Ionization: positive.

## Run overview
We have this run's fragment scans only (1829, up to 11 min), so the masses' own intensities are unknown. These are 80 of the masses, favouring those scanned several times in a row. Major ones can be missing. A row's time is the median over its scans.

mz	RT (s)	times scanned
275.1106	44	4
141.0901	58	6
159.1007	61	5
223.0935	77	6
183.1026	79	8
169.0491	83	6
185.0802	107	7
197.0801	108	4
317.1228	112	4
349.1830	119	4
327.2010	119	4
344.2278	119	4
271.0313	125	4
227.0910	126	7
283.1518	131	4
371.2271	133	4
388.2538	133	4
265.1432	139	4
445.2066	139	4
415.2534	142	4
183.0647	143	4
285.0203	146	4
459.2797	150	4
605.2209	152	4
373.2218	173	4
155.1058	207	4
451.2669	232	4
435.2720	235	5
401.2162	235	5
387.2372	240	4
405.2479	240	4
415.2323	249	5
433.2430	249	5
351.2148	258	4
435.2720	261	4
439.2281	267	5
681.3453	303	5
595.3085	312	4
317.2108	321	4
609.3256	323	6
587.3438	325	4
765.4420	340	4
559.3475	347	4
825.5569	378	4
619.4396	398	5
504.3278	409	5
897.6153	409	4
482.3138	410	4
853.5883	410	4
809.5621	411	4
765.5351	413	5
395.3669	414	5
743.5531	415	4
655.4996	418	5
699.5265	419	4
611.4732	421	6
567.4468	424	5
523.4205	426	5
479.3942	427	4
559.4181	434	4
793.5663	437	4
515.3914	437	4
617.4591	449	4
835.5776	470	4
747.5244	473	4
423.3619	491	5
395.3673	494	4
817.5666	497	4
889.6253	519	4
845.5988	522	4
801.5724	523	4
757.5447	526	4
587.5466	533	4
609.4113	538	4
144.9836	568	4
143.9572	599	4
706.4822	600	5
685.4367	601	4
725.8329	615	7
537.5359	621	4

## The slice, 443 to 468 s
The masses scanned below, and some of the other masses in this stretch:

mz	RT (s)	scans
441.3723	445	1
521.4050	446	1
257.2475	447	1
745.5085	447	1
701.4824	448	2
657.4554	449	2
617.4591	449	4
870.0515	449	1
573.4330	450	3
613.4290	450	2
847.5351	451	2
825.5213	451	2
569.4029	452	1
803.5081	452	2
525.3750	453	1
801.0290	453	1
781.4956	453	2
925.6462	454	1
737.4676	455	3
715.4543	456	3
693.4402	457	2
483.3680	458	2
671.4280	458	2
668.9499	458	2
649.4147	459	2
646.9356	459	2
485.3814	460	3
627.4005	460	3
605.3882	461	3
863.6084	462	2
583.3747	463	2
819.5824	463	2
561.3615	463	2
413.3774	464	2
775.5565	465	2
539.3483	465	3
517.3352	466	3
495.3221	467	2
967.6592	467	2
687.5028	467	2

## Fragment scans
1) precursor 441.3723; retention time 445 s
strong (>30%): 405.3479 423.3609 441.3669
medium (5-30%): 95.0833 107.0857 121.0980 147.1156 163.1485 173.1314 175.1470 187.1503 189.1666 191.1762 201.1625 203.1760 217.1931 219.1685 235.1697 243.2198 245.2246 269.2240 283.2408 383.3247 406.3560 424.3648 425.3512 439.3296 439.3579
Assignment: Tentative formulas, best first: C30H49O2+ 0.94. Under C30H49O2+: fragment formulas: 423.3609 C30H47O+, 405.3479 C30H45+, 283.2408 C21H31+, 269.2240 C20H29+, 245.2246 C18H29+, 217.1931 C16H25+, 201.1625 C15H21+, 175.1470 C13H19+, 173.1314 C13H17+, 147.1156 C11H15+, 107.0857 C8H11+. Mass differences fit H2O to 423.3609.

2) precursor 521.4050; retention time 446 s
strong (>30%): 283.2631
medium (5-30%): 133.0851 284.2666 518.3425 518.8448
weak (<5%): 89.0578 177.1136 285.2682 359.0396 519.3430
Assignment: [M+H]+ of C28H56O8; a weak lead is CCCCCCCCCCCCCCCC(=O)OCCOCCOCCOCCOCCOCCO or something close to it.
Peaks: 283.2631 C18H35O2+

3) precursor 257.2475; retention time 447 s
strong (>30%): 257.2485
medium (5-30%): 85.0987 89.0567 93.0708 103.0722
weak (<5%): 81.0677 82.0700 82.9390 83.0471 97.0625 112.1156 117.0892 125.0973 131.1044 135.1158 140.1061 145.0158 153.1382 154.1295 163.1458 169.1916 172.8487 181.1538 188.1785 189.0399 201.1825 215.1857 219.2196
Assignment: Not annotated.

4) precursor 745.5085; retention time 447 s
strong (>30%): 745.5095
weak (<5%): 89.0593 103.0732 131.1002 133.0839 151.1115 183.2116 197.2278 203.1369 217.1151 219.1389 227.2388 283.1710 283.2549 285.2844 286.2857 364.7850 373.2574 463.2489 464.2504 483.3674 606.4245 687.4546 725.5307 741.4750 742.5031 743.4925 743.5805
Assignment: Ion formula probably C40H73O12+.

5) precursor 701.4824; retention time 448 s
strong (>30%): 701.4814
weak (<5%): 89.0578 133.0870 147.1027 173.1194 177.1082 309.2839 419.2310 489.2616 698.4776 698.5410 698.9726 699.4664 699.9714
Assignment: Ion formula probably C36H70NaO11+. This scan alone may not settle the call.

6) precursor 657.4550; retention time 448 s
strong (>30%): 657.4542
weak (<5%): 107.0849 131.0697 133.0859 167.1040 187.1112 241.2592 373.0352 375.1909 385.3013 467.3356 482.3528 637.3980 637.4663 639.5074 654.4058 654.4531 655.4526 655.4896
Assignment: The ion is C34H66NaO10+. This scan alone may not settle the call.

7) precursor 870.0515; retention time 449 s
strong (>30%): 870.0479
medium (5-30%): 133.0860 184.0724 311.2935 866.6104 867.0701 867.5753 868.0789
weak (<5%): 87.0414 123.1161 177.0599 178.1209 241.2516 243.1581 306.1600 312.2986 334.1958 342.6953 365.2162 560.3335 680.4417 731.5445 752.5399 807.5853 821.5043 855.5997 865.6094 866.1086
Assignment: Small ions: 133.0860 C6H13O3+, 123.1161 C9H15+. Commonly read as 133.0860 (polyethylene glycol unit), though other structures fit.

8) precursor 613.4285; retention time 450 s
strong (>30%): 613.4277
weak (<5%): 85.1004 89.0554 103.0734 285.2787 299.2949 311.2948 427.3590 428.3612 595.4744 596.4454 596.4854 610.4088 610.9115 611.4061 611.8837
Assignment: The ion is C32H62NaO9+. This scan alone may not settle the call.

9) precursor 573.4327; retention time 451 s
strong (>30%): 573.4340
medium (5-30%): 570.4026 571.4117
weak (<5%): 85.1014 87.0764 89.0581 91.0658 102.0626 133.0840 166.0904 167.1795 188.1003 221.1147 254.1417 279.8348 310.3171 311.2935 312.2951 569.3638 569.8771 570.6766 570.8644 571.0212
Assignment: Ion formula probably C32H61O8+. This scan alone may not settle the call.

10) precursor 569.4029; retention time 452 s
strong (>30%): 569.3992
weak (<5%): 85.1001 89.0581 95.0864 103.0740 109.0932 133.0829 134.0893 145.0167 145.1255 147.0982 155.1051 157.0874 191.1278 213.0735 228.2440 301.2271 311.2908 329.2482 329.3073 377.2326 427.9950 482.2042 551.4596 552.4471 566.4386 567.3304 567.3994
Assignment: Ion formula probably C30H58NaO8+. This scan alone may not settle the call.

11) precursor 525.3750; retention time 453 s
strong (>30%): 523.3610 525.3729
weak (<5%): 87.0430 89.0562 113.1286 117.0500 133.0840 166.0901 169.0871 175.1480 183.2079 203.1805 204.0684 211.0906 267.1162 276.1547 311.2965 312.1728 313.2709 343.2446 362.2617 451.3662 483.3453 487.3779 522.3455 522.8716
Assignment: Ion formula probably C28H54NaO7+. This scan alone may not settle the call.

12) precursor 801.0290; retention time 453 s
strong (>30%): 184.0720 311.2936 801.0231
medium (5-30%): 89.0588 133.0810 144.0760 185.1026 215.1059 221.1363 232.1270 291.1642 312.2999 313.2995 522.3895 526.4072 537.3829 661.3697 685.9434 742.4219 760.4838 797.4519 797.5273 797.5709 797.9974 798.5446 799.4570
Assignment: Small ions: 144.0760 C5H10N3O2+, 89.0588 C4H9O2+.

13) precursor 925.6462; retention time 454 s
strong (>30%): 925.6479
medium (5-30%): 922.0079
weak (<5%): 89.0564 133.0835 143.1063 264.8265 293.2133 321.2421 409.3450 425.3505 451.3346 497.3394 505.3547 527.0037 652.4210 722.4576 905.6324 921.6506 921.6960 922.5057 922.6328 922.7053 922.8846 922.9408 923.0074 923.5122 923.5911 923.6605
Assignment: Small ions: 143.1063 C8H15O2+.

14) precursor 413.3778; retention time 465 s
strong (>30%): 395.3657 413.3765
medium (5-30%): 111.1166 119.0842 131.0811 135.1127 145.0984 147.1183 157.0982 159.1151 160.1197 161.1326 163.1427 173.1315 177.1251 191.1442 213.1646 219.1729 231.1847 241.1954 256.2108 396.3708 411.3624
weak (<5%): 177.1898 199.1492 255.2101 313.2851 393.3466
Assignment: The ion is C29H49O+.

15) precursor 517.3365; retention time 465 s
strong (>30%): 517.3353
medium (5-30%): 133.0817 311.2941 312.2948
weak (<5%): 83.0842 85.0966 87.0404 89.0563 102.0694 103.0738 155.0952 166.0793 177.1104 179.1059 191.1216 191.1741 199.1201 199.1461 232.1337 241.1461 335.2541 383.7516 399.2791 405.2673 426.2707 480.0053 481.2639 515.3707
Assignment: Ion formula probably C27H49O9+. This scan alone may not settle the call.
Peaks: 83.0842 C6H11+; 177.1104 C8H17O4+; 179.1059 C11H15O2+; 311.2941 C20H39O2+; 517.3353 C27H49O9+ precursor

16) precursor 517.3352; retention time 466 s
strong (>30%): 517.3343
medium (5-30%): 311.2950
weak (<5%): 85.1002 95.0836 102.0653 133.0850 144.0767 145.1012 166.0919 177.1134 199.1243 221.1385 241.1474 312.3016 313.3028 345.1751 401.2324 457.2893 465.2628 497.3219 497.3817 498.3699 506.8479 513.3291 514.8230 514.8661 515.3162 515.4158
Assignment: Ion formula probably C27H49O9+. This scan alone may not settle the call.

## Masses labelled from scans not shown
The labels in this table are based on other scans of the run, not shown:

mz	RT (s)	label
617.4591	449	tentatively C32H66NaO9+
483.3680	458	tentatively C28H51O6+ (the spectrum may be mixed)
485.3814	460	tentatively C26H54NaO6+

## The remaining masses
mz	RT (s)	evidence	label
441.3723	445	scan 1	unassigned
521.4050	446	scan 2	tentatively CCCCCCCCCCCCCCCC(=O)OCCOCCOCCOCCOCCOCCO or an isomer, C28H56O8 [M+H]+, usually a lab contaminant
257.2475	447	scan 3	unassigned
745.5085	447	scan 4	tentatively C40H73O12+, in a PEG-type series, so probably a contaminant
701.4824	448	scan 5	tentatively C36H70NaO11+, in a PEG-type series, so probably a contaminant
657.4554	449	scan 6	probably C34H66NaO10+, in a PEG-type series, so probably a contaminant
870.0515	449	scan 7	unassigned
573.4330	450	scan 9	tentatively C32H61O8+
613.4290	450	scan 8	probably C32H62NaO9+, in a PEG-type series, so probably a contaminant
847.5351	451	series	likely a PEG-type polymer or detergent, in a series with steps of C2H4O
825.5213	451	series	likely a PEG-type polymer or detergent, in a series with steps of C2H4O
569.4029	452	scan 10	tentatively C30H58NaO8+, in a PEG-type series, so probably a contaminant
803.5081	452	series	likely a PEG-type polymer or detergent, in a series with steps of C2H4O
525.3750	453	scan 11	tentatively C28H54NaO7+, in a PEG-type series, so probably a contaminant
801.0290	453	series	likely a PEG-type polymer or detergent, in a series with steps of C2H4O
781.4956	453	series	likely a PEG-type polymer or detergent, in a series with steps of C2H4O
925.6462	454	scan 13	unassigned
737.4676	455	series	likely a PEG-type polymer or detergent, in a series with steps of C2H4O
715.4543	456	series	likely a PEG-type polymer or detergent, in a series with steps of C2H4O
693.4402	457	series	likely a PEG-type polymer or detergent, in a series with steps of C2H4O
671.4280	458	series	likely a PEG-type polymer or detergent, in a series with steps of C2H4O
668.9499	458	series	likely a PEG-type polymer or detergent, in a series with steps of C2H4O
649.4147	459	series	likely a PEG-type polymer or detergent, in a series with steps of C2H4O
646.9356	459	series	likely a PEG-type polymer or detergent, in a series with steps of C2H4O
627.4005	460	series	likely a PEG-type polymer or detergent, in a series with steps of C2H4O
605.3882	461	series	likely a PEG-type polymer or detergent, in a series with steps of C2H4O
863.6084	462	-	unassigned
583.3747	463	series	likely a PEG-type polymer or detergent, in a series with steps of C2H4O
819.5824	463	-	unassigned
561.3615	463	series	likely a PEG-type polymer or detergent, in a series with steps of C2H4O
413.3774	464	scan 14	probably C29H49O+
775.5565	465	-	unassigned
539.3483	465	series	likely a PEG-type polymer or detergent, in a series with steps of C2H4O
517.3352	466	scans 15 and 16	tentatively C27H49O9+, in a PEG-type series, so probably a contaminant
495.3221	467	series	likely a PEG-type polymer or detergent, in a series with steps of C2H4O
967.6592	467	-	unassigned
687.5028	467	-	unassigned